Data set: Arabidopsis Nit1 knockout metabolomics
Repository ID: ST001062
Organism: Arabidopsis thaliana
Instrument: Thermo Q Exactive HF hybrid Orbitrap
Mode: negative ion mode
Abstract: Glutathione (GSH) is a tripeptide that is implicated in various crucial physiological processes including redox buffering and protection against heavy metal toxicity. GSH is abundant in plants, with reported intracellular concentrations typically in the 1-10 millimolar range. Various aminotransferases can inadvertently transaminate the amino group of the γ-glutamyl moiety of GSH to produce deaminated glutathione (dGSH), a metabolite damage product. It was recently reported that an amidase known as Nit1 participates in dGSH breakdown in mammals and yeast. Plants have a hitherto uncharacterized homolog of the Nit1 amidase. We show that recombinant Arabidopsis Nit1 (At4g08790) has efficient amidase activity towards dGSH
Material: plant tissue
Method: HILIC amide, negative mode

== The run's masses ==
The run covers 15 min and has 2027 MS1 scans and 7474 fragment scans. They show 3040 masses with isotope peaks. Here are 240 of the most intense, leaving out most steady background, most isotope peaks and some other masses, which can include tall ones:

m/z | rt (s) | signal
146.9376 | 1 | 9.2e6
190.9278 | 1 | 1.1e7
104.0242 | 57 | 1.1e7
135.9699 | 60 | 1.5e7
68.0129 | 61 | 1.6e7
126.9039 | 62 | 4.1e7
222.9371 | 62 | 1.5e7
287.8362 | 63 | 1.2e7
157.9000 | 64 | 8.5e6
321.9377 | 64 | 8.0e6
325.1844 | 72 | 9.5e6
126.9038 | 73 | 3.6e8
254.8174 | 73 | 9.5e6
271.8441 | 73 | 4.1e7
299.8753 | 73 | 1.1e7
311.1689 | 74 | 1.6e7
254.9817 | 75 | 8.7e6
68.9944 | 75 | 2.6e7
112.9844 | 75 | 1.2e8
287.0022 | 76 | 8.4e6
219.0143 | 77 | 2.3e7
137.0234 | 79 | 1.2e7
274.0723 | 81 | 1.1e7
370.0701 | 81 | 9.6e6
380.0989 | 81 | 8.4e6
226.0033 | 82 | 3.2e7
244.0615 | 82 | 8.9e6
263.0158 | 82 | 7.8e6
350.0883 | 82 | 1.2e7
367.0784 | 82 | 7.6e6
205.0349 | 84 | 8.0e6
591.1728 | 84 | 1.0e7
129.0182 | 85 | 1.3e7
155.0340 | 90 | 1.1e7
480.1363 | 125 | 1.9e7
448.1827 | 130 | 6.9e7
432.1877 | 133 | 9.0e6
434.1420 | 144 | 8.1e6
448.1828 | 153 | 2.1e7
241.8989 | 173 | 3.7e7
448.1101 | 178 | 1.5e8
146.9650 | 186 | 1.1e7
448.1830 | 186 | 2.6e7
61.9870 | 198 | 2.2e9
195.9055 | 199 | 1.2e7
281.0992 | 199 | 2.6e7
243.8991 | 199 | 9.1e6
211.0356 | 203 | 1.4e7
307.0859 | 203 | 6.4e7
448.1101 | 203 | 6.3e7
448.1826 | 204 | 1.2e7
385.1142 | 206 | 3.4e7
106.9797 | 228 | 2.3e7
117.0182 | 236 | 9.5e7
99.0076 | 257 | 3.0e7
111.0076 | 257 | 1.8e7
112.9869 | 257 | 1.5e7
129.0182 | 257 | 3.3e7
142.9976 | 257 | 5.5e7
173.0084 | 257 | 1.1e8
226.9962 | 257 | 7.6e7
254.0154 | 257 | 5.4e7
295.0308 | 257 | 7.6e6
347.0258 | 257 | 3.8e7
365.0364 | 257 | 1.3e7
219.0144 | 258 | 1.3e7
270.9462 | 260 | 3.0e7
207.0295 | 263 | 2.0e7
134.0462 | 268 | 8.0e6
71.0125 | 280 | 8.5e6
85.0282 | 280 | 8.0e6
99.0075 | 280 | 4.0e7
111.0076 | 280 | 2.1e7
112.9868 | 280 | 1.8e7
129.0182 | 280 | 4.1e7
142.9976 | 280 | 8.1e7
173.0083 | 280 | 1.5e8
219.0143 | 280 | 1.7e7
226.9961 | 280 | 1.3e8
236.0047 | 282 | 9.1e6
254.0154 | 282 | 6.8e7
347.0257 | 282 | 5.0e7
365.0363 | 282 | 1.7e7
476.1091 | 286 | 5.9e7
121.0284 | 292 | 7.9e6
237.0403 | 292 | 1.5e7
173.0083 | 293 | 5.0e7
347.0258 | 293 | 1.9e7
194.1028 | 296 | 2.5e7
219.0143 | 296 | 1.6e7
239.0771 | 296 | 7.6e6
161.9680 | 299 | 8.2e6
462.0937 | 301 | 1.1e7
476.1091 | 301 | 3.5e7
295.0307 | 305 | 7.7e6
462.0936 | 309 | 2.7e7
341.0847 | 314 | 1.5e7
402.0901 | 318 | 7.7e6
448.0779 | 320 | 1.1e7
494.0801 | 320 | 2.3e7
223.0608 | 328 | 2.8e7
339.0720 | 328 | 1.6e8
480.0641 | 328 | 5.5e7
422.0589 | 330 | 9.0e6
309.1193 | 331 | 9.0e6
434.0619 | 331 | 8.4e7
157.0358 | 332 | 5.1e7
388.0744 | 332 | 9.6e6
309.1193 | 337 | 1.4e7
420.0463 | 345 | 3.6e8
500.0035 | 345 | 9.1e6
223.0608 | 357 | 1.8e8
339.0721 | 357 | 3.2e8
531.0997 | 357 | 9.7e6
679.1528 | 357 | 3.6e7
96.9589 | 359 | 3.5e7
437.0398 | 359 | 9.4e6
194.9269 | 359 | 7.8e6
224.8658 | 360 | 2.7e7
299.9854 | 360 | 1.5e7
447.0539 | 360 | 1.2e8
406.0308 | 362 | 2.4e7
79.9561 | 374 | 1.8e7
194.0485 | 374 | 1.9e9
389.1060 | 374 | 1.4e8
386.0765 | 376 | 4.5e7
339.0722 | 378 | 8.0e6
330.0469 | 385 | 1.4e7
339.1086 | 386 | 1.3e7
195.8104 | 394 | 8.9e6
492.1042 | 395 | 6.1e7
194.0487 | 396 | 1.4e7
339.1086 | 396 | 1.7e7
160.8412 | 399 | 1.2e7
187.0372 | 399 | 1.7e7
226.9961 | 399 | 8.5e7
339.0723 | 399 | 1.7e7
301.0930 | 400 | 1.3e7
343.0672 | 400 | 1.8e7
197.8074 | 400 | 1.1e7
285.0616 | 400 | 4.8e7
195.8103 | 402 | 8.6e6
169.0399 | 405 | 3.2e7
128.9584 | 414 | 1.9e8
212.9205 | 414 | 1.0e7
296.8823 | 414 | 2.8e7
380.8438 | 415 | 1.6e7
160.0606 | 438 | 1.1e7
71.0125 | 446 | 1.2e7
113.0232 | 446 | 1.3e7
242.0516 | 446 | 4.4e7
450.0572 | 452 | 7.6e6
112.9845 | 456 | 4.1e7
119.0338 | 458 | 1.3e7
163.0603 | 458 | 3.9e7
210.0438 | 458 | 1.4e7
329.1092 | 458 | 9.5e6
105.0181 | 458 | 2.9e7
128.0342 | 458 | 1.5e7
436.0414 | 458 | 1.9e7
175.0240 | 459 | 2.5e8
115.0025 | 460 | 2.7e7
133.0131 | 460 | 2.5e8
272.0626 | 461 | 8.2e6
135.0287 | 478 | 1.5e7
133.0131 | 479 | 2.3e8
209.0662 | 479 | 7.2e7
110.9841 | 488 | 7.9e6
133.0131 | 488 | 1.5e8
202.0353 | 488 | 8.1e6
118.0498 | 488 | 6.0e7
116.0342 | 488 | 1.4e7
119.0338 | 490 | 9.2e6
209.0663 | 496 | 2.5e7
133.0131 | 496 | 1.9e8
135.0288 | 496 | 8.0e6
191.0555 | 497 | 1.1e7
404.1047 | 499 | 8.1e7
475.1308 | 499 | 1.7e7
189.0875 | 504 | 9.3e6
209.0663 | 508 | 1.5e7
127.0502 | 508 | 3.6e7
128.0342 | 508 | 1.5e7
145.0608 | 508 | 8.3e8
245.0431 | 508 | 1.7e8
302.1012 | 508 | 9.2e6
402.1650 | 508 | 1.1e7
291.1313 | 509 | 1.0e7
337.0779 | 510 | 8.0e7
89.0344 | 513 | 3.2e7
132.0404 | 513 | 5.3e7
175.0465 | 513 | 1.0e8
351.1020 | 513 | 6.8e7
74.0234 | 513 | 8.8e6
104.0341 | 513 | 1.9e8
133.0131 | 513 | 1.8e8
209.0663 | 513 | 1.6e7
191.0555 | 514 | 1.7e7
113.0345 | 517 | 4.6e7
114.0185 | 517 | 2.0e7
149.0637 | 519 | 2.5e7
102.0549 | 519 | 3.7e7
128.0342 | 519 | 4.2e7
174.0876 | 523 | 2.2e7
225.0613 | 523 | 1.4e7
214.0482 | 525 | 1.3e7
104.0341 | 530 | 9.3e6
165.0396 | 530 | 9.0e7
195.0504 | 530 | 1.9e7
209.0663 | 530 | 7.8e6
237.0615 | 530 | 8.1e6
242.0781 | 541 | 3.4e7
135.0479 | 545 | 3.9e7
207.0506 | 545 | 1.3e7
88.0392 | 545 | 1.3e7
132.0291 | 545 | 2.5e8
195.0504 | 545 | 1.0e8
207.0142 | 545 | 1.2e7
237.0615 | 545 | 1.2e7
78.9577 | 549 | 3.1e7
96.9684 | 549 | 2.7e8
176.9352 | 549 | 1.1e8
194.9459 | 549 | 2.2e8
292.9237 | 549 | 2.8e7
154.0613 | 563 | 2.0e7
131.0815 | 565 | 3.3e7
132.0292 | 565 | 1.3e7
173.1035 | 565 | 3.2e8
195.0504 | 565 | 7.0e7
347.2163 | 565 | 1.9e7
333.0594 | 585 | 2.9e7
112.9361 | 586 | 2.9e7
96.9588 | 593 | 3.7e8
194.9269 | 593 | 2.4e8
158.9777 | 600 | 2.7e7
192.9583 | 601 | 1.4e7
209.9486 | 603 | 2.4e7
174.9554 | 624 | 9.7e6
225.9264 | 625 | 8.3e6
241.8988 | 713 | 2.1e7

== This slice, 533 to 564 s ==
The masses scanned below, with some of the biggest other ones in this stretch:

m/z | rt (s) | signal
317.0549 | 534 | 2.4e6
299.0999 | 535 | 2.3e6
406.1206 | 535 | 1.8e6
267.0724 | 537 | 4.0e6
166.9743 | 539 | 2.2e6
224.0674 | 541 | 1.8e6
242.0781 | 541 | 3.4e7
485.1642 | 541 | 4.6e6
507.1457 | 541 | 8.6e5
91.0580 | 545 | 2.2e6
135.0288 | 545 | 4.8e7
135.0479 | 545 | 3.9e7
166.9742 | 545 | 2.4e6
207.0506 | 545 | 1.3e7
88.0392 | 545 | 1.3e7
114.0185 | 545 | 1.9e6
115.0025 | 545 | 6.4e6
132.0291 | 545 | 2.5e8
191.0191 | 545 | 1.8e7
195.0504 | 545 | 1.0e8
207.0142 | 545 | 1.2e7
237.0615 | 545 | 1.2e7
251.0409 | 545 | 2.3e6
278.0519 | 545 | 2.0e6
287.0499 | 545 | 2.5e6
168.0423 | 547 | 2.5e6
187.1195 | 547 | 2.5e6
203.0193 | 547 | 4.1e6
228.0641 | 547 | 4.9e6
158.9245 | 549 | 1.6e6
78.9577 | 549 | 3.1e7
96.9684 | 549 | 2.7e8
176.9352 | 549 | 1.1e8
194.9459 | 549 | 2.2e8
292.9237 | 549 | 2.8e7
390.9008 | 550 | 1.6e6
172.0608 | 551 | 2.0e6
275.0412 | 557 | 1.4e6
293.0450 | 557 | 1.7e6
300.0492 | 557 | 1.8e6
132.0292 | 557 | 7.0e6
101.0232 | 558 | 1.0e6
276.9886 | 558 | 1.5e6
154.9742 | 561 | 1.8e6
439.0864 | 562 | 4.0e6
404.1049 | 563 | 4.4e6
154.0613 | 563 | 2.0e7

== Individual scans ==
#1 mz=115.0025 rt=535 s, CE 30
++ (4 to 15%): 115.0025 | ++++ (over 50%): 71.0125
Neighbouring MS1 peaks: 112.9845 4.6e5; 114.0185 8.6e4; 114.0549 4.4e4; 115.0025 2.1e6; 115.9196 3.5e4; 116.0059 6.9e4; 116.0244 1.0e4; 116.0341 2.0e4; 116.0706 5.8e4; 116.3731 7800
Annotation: Ion C4H3O4-, likely [M-H]- of C4H4O4; structure open. A better scan would help confirm this. Estimated probability 0.82.
Candidates for C4H4O4 [M-H]-, with the chance of each: Fumaric acid, O=C(O)C=CC(=O)O 33% | 3-hydroxy-4-oxobut-2-enoic acid, O=CC(O)=CC(=O)O 3% | not listed 64%
Peak formulas, by exact mass: 71.0125 C3H3O2- (CO2 lost) | 115.0025 C4H3O4- precursor

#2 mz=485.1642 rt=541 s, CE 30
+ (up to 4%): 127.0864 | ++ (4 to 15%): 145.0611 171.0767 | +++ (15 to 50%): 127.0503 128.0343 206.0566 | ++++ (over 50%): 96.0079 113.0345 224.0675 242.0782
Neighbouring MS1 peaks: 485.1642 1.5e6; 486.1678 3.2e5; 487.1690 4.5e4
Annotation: The ion is C18H25N6O10-. Estimated probability 0.99. Class: Carboxylic acids and derivatives.
Peak formulas, by exact mass: 96.0079 C4H2NO2- | 113.0345 C4H5N2O2- | 127.0503 C5H7N2O2- | 128.0343 C5H6NO3- | 145.0611 C5H9N2O3- | 171.0767 C7H11N2O3-

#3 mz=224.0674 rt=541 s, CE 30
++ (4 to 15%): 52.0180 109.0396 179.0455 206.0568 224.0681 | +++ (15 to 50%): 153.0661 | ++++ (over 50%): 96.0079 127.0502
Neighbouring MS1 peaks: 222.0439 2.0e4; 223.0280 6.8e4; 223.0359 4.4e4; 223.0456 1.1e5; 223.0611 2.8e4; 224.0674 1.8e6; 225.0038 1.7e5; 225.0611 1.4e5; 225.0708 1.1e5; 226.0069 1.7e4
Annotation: Elutes with scan 2, whose fragments include this mass, so it may be a piece formed before the scan. From this scan alone: The ion is C9H10N3O4-. Estimated probability 0.99. Class: Carboxylic acids and derivatives.
Peak formulas, by exact mass: 52.0180 C3H2N- | 96.0079 C4H2NO2- | 109.0396 C5H5N2O- | 127.0502 C5H7N2O2- (C4H3NO2 lost) | 153.0661 C7H9N2O2- (C2HNO2 lost) | 179.0455 C8H7N2O3- (CH3NO lost) | 206.0568 C9H8N3O3- (H2O lost) | 224.0681 C9H10N3O4- precursor

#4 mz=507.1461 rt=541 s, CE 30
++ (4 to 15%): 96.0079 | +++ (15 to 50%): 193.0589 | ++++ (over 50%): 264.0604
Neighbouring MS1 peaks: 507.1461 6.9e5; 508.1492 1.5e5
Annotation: The ion is C18H24N6NaO10-. This ion alone may not settle the call. Estimated probability 0.97.
Peak formulas, by exact mass: 96.0079 C4H2NO2-

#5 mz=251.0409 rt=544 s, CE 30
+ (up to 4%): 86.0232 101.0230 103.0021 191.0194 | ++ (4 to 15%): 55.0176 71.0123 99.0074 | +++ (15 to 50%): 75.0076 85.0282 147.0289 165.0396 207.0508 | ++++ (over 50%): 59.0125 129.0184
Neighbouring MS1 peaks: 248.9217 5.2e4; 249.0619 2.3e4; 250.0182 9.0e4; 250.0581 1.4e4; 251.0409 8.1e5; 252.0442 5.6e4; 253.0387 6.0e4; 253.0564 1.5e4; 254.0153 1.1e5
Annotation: Ion C8H11O9-, likely [M-H]- of C8H12O9; structure open. Estimated probability 0.98.
Peak formulas, by exact mass: 55.0176 C3H3O- | 59.0125 C2H3O2- | 71.0123 C3H3O2- | 75.0076 C2H3O3- | 85.0282 C4H5O2- | 99.0074 C4H3O3- | 129.0184 C5H5O4- | 147.0289 C5H7O5- | 165.0396 C5H9O6- (C3H2O3 lost) | 207.0508 C7H11O7- (CO2 lost)

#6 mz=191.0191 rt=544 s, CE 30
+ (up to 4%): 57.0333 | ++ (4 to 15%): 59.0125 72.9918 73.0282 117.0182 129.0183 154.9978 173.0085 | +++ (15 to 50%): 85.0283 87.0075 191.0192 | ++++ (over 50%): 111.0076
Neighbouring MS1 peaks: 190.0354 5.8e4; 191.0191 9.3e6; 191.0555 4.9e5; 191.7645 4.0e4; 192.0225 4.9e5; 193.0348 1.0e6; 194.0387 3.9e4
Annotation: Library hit: Citric acid; C6H8O7; [M-H]-; C(=O)(O)CC(O)(CC(=O)O)C(=O)O. The isomer Isocitric acid (O=C(O)CC(C(=O)O)C(O)C(=O)O) fits about as well.
Peak formulas, by exact mass: 57.0333 C3H5O- | 85.0283 C4H5O2- | 87.0075 C3H3O3- | 111.0076 C5H3O3- (CH4O4 lost) | 129.0183 C5H5O4- (CH2O3 lost) | 173.0085 C6H5O6- (H2O lost) | 191.0192 C6H7O7- precursor

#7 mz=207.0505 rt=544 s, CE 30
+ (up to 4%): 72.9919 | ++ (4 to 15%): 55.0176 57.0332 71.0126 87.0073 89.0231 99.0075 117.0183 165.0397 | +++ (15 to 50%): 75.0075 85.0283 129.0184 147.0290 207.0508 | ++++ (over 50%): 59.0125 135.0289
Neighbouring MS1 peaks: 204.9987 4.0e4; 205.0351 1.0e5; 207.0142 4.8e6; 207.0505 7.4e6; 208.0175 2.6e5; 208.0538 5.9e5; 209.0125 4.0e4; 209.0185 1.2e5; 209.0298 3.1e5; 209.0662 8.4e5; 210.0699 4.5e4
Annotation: The ion is C7H11O7-. Estimated probability 0.99.
Peak formulas, by exact mass: 55.0176 C3H3O- | 57.0332 C3H5O- | 59.0125 C2H3O2- | 71.0126 C3H3O2- | 75.0075 C2H3O3- | 85.0283 C4H5O2- | 87.0073 C3H3O3- | 89.0231 C3H5O3- | 99.0075 C4H3O3- | 117.0183 C4H5O4- (C3H6O3 lost) | 129.0184 C5H5O4- (C2H6O3 lost) | 135.0289 C4H7O5- (C3H4O2 lost) | 147.0290 C5H7O5- (C2H4O2 lost) | 165.0397 C5H9O6- (C2H2O lost) | 207.0508 C7H11O7- precursor

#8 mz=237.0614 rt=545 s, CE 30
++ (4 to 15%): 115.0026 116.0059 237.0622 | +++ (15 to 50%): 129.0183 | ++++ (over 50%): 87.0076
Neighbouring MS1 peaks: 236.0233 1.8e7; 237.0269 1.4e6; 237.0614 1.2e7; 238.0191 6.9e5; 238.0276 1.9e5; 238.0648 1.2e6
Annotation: The ion is C8H13O8-. Estimated probability 1.00.
Peak formulas, by exact mass: 87.0076 C3H3O3- | 115.0026 C4H3O4- | 129.0183 C5H5O4-

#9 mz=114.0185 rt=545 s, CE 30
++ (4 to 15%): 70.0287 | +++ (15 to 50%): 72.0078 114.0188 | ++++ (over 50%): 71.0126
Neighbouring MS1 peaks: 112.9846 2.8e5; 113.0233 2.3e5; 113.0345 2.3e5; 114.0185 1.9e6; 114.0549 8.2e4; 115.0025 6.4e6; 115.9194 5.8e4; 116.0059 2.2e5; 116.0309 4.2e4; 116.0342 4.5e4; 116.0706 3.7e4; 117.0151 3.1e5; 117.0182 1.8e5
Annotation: Ion C4H4NO3-, likely [M-H]- of C4H5NO3; structure open. Estimated probability 1.00.
Candidates for C4H5NO3 [M-H]-, with the chance of each: 4-oxoazetidine-2-carboxylic acid, O=C1CC(C(=O)O)N1 45% | 1H-pyrrole-2,3,5-triol, Oc1cc(O)c(O)[nH]1 12% | not listed 43%
Peak formulas, by exact mass: 70.0287 C3H4NO- (CO2 lost) | 71.0126 C3H3O2- (HNCO lost) | 72.0078 C2H2NO2- (C2H2O lost) | 114.0188 C4H4NO3- precursor

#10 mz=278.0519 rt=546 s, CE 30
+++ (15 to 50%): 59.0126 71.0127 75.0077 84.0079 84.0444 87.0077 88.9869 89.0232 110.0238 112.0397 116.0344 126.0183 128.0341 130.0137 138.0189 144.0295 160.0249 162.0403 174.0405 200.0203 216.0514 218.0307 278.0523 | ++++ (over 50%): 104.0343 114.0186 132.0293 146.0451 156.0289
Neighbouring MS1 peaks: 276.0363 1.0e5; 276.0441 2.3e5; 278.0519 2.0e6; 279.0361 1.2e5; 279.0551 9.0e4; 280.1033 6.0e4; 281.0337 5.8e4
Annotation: The ion is C9H12NO9-. Estimated probability 0.91. Class: Carboxylic acids and derivatives.
Peak formulas, by exact mass: 59.0126 C2H3O2- | 71.0127 C3H3O2- | 75.0077 C2H3O3- | 84.0079 C3H2NO2- | 84.0444 C4H6NO- | 87.0077 C3H3O3- | 88.9869 C2HO4- | 89.0232 C3H5O3- | 104.0343 C3H6NO3- | 110.0238 C5H4NO2- | 112.0397 C5H6NO2- | 114.0186 C4H4NO3- | 116.0344 C4H6NO3- | 126.0183 C5H4NO3- | 128.0341 C5H6NO3- | 130.0137 C4H4NO4- | 132.0293 C4H6NO4- | 138.0189 C6H4NO3- | 144.0295 C5H6NO4- | 146.0451 C5H8NO4- | 156.0289 C6H6NO4- | 160.0249 C5H6NO5- | 162.0403 C5H8NO5- | 174.0405 C6H8NO5- | 216.0514 C8H10NO6- (CH2O3 lost) | 218.0307 C7H8NO7- (C2H4O2 lost) | 278.0523 C9H12NO9- precursor

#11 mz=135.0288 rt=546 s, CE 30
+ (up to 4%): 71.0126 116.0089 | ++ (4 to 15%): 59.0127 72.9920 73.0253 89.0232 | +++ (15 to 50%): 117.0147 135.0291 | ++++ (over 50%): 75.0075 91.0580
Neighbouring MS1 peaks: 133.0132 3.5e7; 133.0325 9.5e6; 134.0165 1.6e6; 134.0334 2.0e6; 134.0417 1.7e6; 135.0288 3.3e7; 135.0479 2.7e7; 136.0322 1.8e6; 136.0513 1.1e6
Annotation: Threonic acid, C4H8O5, [M-H]-, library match (level 2). SMILES O=C(O)C(O)C(O)CO. Compound class: Organic oxygen compounds / Organooxygen compounds.
Peak formulas, by exact mass: 59.0127 C2H3O2- acetate or sugar cross-ring ion | 71.0126 C3H3O2- (CH2O2 + H2O lost) | 72.9920 C2HO3- (C2H6O2 lost) | 75.0075 C2H3O3- (C2H4O2 lost) | 89.0232 C3H5O3- (CH2O2 lost) | 135.0291 C4H7O5- precursor

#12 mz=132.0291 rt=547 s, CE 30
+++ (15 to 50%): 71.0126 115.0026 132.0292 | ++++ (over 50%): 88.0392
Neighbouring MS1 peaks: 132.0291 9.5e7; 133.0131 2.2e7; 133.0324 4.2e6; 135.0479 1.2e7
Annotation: The ion is C4H6NO4-. Estimated probability 0.92. Class: Carboxylic acids and derivatives.
Peak formulas, by exact mass: 71.0126 C3H3O2- (CH3NO2 lost) | 88.0392 C3H6NO2- (CO2 lost) | 115.0026 C4H3O4- (NH3 lost) | 132.0292 C4H6NO4- precursor

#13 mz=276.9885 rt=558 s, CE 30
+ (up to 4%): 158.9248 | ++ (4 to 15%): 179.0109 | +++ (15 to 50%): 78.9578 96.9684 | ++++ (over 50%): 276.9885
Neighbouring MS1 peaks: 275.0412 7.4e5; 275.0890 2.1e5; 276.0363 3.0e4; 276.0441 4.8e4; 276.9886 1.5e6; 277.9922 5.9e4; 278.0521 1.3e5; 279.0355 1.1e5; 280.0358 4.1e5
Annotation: 3-Methyl-1,2,3,4-tetrahydroxybutane-1,3-cyclic bisphosphate, C5H12O9P2, [M-H]-, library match (level 2). SMILES CC1(CO)OP(=O)(O)OP(=O)(O)OCC1O.
Peak formulas, by exact mass: 78.9578 O3P- metaphosphate | 96.9684 H2O4P- dihydrogen phosphate | 158.9248 HO6P2- | 179.0109 C5H8O5P- (H3PO4 lost) | 276.9885 C5H11O9P2- precursor

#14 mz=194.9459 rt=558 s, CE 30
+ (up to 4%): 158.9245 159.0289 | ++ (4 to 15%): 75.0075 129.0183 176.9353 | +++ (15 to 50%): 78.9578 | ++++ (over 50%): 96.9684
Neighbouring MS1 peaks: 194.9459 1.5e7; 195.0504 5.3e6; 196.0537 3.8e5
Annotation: Reads as salt cluster ion (C2H5O6PK-). Estimated probability 0.97.

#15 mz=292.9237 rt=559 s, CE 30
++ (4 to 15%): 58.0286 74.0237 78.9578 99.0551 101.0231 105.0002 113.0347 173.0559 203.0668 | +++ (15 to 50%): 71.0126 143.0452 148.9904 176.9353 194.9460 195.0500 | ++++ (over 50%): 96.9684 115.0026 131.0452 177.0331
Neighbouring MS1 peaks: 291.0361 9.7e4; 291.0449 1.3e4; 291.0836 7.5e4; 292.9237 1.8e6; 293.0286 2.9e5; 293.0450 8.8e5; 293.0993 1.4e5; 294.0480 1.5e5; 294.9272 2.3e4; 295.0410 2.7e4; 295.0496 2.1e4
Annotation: Likely inorganic or metal-containing ion. A better scan would help confirm this. Estimated probability 0.78.

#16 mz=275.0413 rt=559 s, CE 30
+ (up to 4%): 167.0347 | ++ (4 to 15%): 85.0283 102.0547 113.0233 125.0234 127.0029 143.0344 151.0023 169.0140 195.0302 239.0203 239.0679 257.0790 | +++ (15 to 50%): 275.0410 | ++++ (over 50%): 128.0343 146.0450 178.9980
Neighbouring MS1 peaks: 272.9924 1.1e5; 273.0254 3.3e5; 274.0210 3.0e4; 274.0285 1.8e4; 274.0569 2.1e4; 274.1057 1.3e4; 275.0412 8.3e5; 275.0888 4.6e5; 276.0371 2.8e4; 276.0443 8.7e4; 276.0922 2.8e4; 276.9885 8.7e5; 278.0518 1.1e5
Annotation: Low-mass fragments fit 127.0029 C5H3O4-, 102.0547 C4H8NO2-. No confident formula. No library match.

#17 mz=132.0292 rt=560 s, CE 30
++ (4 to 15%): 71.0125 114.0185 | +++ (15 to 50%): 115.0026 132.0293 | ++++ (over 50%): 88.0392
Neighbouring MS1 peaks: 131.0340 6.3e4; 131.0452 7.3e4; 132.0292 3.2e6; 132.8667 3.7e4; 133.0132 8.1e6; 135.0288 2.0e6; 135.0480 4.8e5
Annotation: Tentatively Aspartic acid, NC(CC(=O)O)C(=O)O (C4H7NO4, [M-H]-). Estimated probability 0.55. Class: Carboxylic acids and derivatives.
Candidates for C4H7NO4 [M-H]-, with the chance of each: Aspartic acid, NC(CC(=O)O)C(=O)O 55% | not listed 45%
Peak formulas, by exact mass: 71.0125 C3H3O2- (CH3NO2 lost) | 88.0392 C3H6NO2- (CO2 lost) | 114.0185 C4H4NO3- (H2O lost) | 115.0026 C4H3O4- (NH3 lost) | 132.0293 C4H6NO4- precursor

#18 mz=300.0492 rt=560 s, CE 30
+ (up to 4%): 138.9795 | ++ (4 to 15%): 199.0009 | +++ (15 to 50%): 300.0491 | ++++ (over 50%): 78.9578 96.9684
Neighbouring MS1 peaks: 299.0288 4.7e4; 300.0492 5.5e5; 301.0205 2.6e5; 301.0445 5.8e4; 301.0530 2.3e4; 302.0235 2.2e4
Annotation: Tentatively N-Acetyl-D-Glucosamine 6-Phosphate, CC(=O)NC1C(O)OC(COP(=O)(O)O)C(O)C1O (C8H16NO9P, [M-H]-). Estimated probability 0.61. Class: Organooxygen compounds.
Candidates for C8H16NO9P [M-H]-, with the chance of each: N-Acetyl-D-Glucosamine 6-Phosphate, CC(=O)NC1C(O)OC(COP(=O)(O)O)C(O)C1O 61% | CC(=O)NC(C=O)C(O)C(O)C(O)COP(=O)(O)O 7% | not listed 32%
Peak formulas, by exact mass: 78.9578 O3P- | 96.9684 H2O4P- | 199.0009 C4H8O7P- | 300.0491 C8H15NO9P- precursor

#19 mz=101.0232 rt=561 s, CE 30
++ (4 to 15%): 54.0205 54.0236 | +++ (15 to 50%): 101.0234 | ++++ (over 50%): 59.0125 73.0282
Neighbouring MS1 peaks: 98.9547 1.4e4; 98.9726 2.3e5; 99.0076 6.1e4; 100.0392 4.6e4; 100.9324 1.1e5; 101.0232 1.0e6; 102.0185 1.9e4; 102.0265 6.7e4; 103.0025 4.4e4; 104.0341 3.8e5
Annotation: Tentative composition C4H5O3-. A better scan would help confirm this. Estimated probability 0.88.
Peak formulas, by exact mass: 59.0125 C2H3O2- (C2H2O lost) | 73.0282 C3H5O2- (CO lost) | 101.0234 C4H5O3- precursor

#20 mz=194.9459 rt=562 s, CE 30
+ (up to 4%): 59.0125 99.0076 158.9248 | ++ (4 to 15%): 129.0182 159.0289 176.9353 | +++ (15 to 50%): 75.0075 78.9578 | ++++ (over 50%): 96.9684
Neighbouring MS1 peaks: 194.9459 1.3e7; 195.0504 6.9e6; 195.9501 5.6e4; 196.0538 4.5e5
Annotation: Reads as salt cluster ion (C2H5O6PK-). Estimated probability 0.97.

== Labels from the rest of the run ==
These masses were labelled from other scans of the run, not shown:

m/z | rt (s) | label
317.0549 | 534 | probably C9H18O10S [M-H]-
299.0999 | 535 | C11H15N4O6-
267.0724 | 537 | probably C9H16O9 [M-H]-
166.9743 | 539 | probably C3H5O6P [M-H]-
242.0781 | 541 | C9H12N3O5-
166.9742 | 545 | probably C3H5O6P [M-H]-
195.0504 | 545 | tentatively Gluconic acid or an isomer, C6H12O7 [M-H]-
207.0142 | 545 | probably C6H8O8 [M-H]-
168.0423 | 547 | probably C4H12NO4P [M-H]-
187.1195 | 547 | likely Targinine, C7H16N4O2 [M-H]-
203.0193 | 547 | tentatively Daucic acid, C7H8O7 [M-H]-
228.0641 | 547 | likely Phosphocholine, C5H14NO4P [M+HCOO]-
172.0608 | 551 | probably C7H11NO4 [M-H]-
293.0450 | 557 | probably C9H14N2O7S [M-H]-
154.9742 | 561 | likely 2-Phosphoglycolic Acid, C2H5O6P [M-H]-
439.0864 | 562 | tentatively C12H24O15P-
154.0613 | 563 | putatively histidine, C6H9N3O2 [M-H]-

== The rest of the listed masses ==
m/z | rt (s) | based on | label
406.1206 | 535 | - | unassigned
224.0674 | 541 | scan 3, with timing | C9H10N3O4-, probably an in-source fragment of the molecule that gives 485.1642 (C18H25N6O10-)
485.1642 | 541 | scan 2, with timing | probably [2M-H]- of the molecule that gives 242.0781 (C9H13N3O5)
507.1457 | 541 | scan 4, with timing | probably [2M+Na-2H]- of the molecule that gives 242.0781 (C9H13N3O5)
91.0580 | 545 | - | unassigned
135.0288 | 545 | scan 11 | putatively Threonic acid, C4H8O5 [M-H]-
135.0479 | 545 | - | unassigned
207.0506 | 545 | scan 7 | C7H11O7-
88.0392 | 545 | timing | probably an in-source fragment of the molecule that gives 132.0291 (C4H6NO4-)
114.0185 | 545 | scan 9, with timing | C4H4NO3-, probably an in-source fragment of the molecule that gives 278.0519 (C9H12NO9-)
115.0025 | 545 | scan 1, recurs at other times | probably C4H4O4 [M-H]- (perhaps background, or a peak's tail)
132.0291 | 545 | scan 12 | C4H6NO4-
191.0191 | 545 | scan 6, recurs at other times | putatively Citric acid or an isomer, C6H8O7 [M-H]- (perhaps background, or a peak's tail)
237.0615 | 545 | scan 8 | C8H13O8-
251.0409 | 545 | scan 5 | probably C8H12O9 [M-H]-
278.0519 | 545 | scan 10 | C9H12NO9-
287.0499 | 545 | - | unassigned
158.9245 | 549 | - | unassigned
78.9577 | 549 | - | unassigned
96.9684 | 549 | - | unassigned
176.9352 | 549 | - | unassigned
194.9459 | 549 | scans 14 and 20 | probably a salt cluster ion
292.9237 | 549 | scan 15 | probably an inorganic or metal-containing ion
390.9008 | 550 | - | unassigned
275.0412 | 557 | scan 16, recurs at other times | unassigned (perhaps background, or a peak's tail)
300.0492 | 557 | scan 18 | tentatively N-Acetyl-D-Glucosamine 6-Phosphate, C8H16NO9P [M-H]-
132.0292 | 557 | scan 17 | tentatively Aspartic acid, C4H7NO4 [M-H]-
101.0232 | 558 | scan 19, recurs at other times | tentatively C4H5O3- (perhaps background, or a peak's tail)
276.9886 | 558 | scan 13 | putatively 3-Methyl-1,2,3,4-tetrahydroxybutane-1,3-cyclic bisphosphate, C5H12O9P2 [M-H]-
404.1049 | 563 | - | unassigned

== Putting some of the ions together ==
- At 541 s, 3 masses probably come from one molecule, C9H13N3O5: 242.0781 [M-H]-, 485.1642 [2M-H]- and 507.1457 [2M+Na-2H]-.